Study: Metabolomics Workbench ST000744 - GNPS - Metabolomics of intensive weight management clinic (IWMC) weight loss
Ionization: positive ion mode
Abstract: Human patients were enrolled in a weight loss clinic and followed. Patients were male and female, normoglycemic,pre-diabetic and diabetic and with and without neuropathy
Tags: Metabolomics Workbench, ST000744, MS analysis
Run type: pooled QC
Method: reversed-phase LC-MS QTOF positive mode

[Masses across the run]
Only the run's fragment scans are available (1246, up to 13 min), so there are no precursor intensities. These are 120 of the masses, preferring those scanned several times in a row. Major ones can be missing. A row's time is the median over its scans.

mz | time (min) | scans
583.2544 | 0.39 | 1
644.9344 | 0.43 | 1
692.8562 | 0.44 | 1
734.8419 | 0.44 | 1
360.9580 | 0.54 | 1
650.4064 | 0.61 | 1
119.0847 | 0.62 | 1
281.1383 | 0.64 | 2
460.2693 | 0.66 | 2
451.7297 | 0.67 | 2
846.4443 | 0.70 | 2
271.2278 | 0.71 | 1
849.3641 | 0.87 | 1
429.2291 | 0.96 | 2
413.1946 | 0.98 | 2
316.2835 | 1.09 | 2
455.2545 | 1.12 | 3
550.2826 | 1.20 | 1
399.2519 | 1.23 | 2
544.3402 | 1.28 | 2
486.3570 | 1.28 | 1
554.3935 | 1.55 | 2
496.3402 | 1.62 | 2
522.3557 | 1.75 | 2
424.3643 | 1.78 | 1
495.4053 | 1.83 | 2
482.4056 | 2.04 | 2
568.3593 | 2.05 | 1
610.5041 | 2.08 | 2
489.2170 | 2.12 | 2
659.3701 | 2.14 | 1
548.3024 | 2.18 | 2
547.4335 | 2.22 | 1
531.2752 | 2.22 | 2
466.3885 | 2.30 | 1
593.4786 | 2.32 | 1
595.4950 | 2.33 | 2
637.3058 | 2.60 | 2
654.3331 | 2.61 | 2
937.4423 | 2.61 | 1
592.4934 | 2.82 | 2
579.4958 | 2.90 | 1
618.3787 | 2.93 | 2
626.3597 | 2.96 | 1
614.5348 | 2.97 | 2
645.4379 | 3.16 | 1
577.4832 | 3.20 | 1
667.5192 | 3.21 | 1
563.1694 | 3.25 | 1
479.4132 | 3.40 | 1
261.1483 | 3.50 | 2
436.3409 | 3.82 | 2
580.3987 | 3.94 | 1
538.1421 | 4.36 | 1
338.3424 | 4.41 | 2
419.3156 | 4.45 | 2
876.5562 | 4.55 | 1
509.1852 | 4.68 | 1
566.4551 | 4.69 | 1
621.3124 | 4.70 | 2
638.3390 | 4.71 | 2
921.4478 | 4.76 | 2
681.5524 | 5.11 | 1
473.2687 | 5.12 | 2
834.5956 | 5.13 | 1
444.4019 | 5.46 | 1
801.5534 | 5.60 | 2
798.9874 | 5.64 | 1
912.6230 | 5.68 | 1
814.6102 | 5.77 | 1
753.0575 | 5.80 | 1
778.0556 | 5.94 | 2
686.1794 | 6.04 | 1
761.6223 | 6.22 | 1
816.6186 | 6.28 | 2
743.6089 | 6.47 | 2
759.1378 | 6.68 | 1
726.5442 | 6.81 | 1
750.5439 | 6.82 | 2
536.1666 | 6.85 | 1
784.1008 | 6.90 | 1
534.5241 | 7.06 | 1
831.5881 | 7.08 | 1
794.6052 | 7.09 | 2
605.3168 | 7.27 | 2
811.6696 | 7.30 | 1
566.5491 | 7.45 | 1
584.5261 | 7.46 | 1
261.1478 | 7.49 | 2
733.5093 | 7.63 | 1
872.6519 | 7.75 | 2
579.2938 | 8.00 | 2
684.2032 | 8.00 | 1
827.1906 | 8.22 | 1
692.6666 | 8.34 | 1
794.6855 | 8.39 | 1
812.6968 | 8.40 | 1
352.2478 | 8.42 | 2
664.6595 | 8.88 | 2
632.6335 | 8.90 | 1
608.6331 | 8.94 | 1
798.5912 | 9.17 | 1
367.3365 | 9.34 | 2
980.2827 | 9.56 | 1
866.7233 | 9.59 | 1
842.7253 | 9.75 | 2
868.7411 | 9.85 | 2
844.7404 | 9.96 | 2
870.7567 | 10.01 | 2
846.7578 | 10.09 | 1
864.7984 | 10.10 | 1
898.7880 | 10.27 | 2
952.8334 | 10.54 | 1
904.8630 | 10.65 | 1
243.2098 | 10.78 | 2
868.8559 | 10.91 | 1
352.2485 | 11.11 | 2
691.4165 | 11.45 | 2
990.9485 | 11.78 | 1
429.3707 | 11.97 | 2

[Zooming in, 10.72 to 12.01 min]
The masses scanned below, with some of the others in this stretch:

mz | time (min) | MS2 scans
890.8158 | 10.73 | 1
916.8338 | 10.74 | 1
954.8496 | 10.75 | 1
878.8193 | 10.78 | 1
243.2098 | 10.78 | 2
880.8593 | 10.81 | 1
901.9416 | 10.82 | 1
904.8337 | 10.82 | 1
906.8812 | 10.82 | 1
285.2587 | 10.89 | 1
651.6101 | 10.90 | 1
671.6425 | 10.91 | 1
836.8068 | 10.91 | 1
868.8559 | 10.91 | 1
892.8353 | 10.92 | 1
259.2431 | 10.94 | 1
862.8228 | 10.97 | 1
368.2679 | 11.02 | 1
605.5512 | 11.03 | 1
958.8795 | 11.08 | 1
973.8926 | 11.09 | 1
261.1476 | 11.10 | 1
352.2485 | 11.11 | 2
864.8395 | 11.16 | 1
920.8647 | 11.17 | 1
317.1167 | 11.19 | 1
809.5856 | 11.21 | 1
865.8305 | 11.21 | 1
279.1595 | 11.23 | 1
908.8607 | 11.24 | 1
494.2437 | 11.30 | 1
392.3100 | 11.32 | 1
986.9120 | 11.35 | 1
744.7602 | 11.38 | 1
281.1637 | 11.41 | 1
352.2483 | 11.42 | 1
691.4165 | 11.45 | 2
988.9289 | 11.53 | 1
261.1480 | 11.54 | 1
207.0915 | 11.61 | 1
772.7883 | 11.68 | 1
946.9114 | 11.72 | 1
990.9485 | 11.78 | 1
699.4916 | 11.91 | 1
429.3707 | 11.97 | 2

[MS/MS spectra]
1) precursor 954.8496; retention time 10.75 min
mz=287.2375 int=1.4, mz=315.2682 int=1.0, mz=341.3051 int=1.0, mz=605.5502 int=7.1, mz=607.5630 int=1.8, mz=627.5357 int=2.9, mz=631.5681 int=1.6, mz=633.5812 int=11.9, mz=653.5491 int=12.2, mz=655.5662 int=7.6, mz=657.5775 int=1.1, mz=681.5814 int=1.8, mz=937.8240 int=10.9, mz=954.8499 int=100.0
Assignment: [M+NH4]+ of TG 58:5, C61H108O6 (rule-based lipid annotation).
Assigned peaks:
  m/z 287.2375 C20H31O+
  m/z 315.2682 C22H35O+
  m/z 341.3051 C21H41O3+
  m/z 605.5502 C39H73O4+
  m/z 607.5630 C39H75O4+
  m/z 627.5357 C41H71O4+
  m/z 631.5681 C41H75O4+
  m/z 633.5812 C41H77O4+
  m/z 653.5491 C43H73O4+
  m/z 655.5662 C43H75O4+
  m/z 657.5775 C43H77O4+
  m/z 681.5814 C45H77O4+
  m/z 937.8240 C61H109O6+
  m/z 954.8499 C61H112NO6+ (precursor)

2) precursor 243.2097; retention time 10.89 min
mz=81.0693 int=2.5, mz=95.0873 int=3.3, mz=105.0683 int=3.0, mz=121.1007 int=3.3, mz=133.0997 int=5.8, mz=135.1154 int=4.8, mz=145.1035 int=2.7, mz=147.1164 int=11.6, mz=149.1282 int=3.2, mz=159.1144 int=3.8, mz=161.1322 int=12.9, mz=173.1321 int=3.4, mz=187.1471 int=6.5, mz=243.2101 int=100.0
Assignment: Best ion formula, uncertain: C18H27+. A better scan would help confirm this.
Assigned peaks:
  m/z 81.0693 C6H9+
  m/z 121.1007 C9H13+
  m/z 147.1164 C11H15+
  m/z 161.1322 C12H17+
  m/z 173.1321 C13H17+
  m/z 187.1471 C14H19+
  m/z 243.2101 C18H27+ (precursor)

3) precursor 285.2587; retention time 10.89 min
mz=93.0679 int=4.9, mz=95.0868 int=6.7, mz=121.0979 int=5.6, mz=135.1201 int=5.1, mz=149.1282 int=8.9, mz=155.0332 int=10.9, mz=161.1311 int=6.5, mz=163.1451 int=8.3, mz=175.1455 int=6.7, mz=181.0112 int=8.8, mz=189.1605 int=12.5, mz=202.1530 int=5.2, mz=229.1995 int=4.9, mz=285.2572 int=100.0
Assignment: Best ion formula, uncertain: C21H33+.

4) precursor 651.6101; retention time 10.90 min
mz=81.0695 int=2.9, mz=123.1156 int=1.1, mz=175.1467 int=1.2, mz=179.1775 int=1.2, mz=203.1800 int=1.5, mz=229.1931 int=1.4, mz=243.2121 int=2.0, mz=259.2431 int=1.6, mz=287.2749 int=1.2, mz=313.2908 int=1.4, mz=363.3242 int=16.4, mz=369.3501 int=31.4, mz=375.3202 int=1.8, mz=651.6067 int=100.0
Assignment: A weak lead: CE 18:1, C45H78O2, [M+H]+.
Assigned peaks:
  m/z 81.0695 C6H9+
  m/z 203.1800 C15H23+
  m/z 229.1931 C17H25+
  m/z 363.3242 C24H43O2+
  m/z 369.3501 C27H45+
  m/z 651.6067 C45H79O2+ (precursor)

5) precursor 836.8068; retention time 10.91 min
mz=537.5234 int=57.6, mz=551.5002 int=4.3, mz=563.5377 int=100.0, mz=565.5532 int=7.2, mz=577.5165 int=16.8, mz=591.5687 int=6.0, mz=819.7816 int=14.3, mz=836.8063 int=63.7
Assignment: Best ion formula, uncertain: C53H106NO5+.
Assigned peaks:
  m/z 537.5234 C35H69O3+
  m/z 551.5002 C35H67O4+
  m/z 563.5377 C37H71O3+
  m/z 565.5532 C37H73O3+
  m/z 591.5687 C39H75O3+
  m/z 819.7816 C53H103O5+
  m/z 836.8063 C53H106NO5+ (precursor)

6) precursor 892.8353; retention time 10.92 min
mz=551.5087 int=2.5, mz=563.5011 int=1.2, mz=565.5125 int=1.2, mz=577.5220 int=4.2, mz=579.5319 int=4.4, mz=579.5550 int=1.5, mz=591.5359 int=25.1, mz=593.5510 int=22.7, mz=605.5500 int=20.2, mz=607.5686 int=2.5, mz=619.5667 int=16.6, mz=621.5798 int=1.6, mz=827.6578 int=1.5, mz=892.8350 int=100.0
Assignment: Lipid: TG 53:1 (C56H106O6, [M+NH4]+). Only the total of carbons and double bonds is known.
Assigned peaks:
  m/z 563.5011 C36H67O4+
  m/z 579.5319 C37H71O4+
  m/z 591.5359 C38H71O4+
  m/z 593.5510 C38H73O4+
  m/z 605.5500 C39H73O4+
  m/z 619.5667 C40H75O4+
  m/z 621.5798 C40H77O4+
  m/z 892.8350 C56H110NO6+ (precursor)

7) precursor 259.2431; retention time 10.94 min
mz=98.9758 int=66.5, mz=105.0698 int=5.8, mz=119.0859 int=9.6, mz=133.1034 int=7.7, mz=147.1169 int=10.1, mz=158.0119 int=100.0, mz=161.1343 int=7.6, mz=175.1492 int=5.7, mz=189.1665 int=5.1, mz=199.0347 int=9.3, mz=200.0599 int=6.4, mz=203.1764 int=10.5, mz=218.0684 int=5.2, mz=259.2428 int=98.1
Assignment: Best ion formula, uncertain: C19H31+. A better scan would help confirm this. Some main peaks are unassigned, so the spectrum may be mixed.

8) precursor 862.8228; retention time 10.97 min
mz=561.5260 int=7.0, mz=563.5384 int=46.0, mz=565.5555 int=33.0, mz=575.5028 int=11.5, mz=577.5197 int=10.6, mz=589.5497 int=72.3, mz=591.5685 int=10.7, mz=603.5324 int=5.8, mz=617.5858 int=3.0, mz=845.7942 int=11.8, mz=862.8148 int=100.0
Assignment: Ion formula C55H108NO5+; adduct and structure open. Class: Glycerolipids.
Assigned peaks:
  m/z 561.5260 C37H69O3+
  m/z 563.5384 C37H71O3+
  m/z 565.5555 C37H73O3+
  m/z 577.5197 C37H69O4+
  m/z 591.5685 C39H75O3+
  m/z 617.5858 C41H77O3+
  m/z 845.7942 C55H105O5+
  m/z 862.8148 C55H108NO5+ (precursor)

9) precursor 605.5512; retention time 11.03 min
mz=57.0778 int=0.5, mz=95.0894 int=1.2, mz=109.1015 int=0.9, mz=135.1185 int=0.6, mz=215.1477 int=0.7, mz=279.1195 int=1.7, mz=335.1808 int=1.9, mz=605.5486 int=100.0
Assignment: Best ion formula, uncertain: C39H73O4+.

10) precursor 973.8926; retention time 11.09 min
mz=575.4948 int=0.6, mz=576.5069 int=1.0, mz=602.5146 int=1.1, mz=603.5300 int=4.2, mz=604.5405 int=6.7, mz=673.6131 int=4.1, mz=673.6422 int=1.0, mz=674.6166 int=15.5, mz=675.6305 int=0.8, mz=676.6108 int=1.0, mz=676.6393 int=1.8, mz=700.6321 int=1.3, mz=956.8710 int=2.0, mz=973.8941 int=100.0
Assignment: Ion formula C61H117N2O6+; adduct and structure open. Another ion of the same compound would help confirm this.
Assigned peaks:
  m/z 602.5146 C38H68NO4+
  m/z 673.6131 C44H81O4+
  m/z 673.6422 C40H85N2O5+
  m/z 675.6305 C44H83O4+
  m/z 973.8941 C61H117N2O6+ (precursor)

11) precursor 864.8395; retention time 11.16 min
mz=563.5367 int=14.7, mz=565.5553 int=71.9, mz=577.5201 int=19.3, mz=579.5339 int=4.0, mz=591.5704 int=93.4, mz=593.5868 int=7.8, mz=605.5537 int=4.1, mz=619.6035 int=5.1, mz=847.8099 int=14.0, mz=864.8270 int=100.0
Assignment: Best ion formula, uncertain: C55H110NO5+.
Assigned peaks:
  m/z 563.5367 C37H71O3+
  m/z 565.5553 C37H73O3+
  m/z 579.5339 C37H71O4+
  m/z 591.5704 C39H75O3+
  m/z 593.5868 C39H77O3+
  m/z 619.6035 C41H79O3+
  m/z 847.8099 C55H107O5+
  m/z 864.8270 C55H110NO5+ (precursor)

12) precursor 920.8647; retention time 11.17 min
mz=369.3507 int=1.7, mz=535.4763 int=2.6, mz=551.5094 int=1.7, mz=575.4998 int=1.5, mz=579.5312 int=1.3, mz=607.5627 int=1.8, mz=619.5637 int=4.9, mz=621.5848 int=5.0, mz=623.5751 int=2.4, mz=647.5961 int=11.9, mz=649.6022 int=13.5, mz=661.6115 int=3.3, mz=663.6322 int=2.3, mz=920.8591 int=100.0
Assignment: Ion formula C58H114NO6+; adduct and structure open. Class: Glycerolipids.
Assigned peaks:
  m/z 369.3507 C27H45+
  m/z 579.5312 C37H71O4+
  m/z 607.5627 C39H75O4+
  m/z 619.5637 C40H75O4+
  m/z 647.5961 C42H79O4+
  m/z 661.6115 C43H81O4+
  m/z 920.8591 C58H114NO6+ (precursor)

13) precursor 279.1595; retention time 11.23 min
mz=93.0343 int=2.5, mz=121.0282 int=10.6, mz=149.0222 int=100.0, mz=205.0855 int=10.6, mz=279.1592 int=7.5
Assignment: C16H23O4+; most likely C16H22O4 as [M+H]+. No structure assigned. Class: Benzene and substituted derivatives.
Assigned peaks:
  m/z 121.0282 C7H5O2+
  m/z 149.0222 C8H5O3+
  m/z 205.0855 C12H13O3+
  m/z 279.1592 C16H23O4+ (precursor)
Ranked candidates for C16H22O4 [M+H]+:
  0.44 Octyl hydrogen phthalate, CCCCCCCCOC(=O)c1ccccc1C(=O)O
  0.13 Dibutyl phthalate, CCCCOC(=O)c1ccccc1C(=O)OCCCC
  0.05 Diisobutyl phthalate, CC(C)COC(=O)c1ccccc1C(=O)OCC(C)C
  0.38 other

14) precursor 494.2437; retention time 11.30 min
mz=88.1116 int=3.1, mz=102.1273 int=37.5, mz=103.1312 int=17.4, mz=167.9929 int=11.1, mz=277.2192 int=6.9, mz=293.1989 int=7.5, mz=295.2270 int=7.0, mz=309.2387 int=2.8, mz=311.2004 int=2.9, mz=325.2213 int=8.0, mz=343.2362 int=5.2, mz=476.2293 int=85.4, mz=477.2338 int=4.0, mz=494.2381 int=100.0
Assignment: Losses from the precursor: H2O to 476.2293. Small ions: 102.1273 C6H16N+. No formula scored well. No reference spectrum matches.

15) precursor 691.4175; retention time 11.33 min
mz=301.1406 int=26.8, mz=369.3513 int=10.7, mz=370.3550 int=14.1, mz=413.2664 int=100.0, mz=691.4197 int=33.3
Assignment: Best ion formula, uncertain: C40H60NaO8+.
Assigned peaks:
  m/z 301.1406 C16H22NaO4+
  m/z 369.3513 C27H45+
  m/z 691.4197 C40H60NaO8+ (precursor)

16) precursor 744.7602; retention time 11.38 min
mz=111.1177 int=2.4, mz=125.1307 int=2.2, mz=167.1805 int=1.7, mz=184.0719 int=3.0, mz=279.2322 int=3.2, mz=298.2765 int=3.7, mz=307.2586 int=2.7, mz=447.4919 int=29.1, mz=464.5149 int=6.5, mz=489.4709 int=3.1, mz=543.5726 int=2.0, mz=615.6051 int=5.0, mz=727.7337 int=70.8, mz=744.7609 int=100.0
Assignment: C50H98NO2+; most likely C50H94O2 as [M+NH4]+. No structure assigned.
Assigned peaks:
  m/z 279.2322 C18H31O2+
  m/z 447.4919 C32H63+
  m/z 615.6051 C42H79O2+
  m/z 727.7337 C50H95O2+
  m/z 744.7609 C50H98NO2+ (precursor)
Ranked candidates for C50H94O2 [M+NH4]+:
  0.28 dotriacontyl (9Z,12Z,15Z)-octadeca-9,12,15-trienoate, CCC=CCC=CCC=CCCCCCCCC(=O)OCCCCCCCCCCCCCCCCCCCCCCCCCCCCCCCC
  0.08 CCC=CCC=CCC=CCCCCCCCC(=O)OCCCCCCCCCCCCCCCCCCCCCCCCCCCCC(C)CC
  0.07 CCC=CCC=CCC=CCCCCCCCC(=O)OCCCCCCCCCCCCCCCCCCCCCCCCCCCCCC(C)C
  0.57 other

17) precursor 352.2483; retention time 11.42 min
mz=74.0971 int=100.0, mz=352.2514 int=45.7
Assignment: Ion formula C20H34NO4+; adduct and structure open.
Assigned peaks:
  m/z 74.0971 C4H12N+
  m/z 352.2514 C20H34NO4+ (precursor)

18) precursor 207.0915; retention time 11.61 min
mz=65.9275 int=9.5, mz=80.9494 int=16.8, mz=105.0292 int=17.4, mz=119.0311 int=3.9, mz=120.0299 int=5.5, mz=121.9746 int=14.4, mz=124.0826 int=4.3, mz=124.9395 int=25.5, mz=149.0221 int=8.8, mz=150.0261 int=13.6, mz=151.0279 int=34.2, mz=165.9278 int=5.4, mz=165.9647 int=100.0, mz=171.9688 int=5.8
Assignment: Reads as calcium adduct ion (CaC8H18NONa+).

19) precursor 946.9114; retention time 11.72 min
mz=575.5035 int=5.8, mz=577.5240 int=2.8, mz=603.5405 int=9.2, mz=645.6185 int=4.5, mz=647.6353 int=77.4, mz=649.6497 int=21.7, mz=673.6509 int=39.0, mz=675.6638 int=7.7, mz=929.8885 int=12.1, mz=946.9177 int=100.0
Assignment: Best ion formula, uncertain: C61H120NO5+.
Assigned peaks:
  m/z 645.6185 C43H81O3+
  m/z 647.6353 C43H83O3+
  m/z 649.6497 C43H85O3+
  m/z 673.6509 C45H85O3+
  m/z 675.6638 C45H87O3+
  m/z 929.8885 C61H117O5+
  m/z 946.9177 C61H120NO5+ (precursor)

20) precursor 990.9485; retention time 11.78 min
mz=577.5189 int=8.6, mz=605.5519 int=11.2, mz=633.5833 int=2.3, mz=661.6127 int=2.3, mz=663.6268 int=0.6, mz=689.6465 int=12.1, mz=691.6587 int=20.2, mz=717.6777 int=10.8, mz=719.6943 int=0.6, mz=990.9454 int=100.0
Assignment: Level 3: TG 60:1 | C63H120O6 | [M+NH4]+.
Assigned peaks:
  m/z 577.5189 C37H69O4+
  m/z 605.5519 C39H73O4+
  m/z 633.5833 C41H77O4+
  m/z 661.6127 C43H81O4+
  m/z 689.6465 C45H85O4+
  m/z 691.6587 C45H87O4+
  m/z 717.6777 C47H89O4+
  m/z 990.9454 C63H124NO6+ (precursor)

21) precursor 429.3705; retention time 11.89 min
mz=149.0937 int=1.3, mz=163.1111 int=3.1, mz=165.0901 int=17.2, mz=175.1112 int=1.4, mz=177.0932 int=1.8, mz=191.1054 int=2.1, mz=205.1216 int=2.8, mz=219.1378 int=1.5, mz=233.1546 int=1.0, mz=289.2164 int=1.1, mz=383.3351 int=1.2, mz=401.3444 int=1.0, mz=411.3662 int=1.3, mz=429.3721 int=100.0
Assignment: Ion formula C29H49O2+; adduct and structure open. Class: Prenol lipids.
Assigned peaks:
  m/z 163.1111 C11H15O+
  m/z 165.0901 C10H13O2+
  m/z 175.1112 C12H15O+
  m/z 191.1054 C12H15O2+
  m/z 205.1216 C13H17O2+
  m/z 219.1378 C14H19O2+
  m/z 289.2164 C19H29O2+
  m/z 429.3721 C29H49O2+ (precursor)
Ranked candidates:
  0.12 Cc1c(C)c2c(c(C)c1O)C=CC(C)(CCCC(C)CCCC(C)CCCC(C)C)O2 as [M+H]+
  0.09 Tocopherylquinone, CC1=C(C)C(=O)C(CCC(C)(O)CCCC(C)CCCC(C)CCCC(C)C)=C(C)C1=O as [M+H-H2O]+
  0.04 Cc1c(C)c2c(c(C)c1O)CCC(C)(CCCC(C)CCCC(C)CCCC(C)(C)O)O2 as [M+H-H2O]+
  0.03 13-hydroxy-alpha-tocopherol, Cc1c(C)c2c(c(C)c1O)CCC(C)(CCCC(C)CCCC(C)CCCC(C)CO)O2 as [M+H-H2O]+
  0.72 other

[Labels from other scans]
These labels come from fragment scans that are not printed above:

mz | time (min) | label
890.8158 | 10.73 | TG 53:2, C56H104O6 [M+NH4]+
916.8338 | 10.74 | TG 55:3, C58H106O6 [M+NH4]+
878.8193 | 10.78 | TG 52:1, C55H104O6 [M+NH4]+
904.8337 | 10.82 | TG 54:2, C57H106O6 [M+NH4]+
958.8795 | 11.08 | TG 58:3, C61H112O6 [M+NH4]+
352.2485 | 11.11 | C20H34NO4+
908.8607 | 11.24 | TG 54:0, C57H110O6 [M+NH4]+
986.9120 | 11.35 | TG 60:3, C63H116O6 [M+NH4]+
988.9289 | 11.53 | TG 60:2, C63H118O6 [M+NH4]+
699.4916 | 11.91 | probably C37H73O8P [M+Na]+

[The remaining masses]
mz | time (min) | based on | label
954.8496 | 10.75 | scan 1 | TG 58:5, C61H108O6 [M+NH4]+
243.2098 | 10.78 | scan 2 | tentatively C18H27+
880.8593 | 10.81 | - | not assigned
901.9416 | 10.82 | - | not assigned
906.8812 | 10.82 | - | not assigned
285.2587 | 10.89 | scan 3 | tentatively C21H33+
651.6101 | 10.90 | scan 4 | tentatively CE 18:1, C45H78O2 [M+H]+
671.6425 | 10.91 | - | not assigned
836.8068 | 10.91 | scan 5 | tentatively C53H106NO5+
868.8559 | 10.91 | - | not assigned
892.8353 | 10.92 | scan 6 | TG 53:1, C56H106O6 [M+NH4]+
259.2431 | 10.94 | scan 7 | tentatively C19H31+ (the spectrum may be mixed)
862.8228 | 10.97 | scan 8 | C55H108NO5+
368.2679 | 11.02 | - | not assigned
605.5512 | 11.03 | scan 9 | tentatively C39H73O4+
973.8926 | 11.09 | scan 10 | probably C61H117N2O6+
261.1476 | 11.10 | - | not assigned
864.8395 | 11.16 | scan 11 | tentatively C55H110NO5+
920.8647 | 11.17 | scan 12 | C58H114NO6+
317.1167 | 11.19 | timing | probably [M+K]+ of the molecule that gives 279.1595 (C16H22O4)
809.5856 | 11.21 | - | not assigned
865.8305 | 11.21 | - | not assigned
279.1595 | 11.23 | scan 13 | probably C16H22O4 [M+H]+
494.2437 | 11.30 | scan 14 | not assigned
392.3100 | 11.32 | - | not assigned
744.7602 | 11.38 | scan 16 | probably C50H94O2 [M+NH4]+
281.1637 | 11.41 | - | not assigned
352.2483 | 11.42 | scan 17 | C20H34NO4+
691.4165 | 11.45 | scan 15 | tentatively C40H60NaO8+
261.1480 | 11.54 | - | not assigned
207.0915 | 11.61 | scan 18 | probably a calcium adduct ion
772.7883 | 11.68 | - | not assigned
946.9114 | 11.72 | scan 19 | tentatively C61H120NO5+
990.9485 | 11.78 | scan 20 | TG 60:1, C63H120O6 [M+NH4]+
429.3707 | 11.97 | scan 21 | C29H49O2+

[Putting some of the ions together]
- At 11.23 min, 2 masses probably come from one molecule, C16H22O4: 279.1595 [M+H]+ and 317.1167 [M+K]+.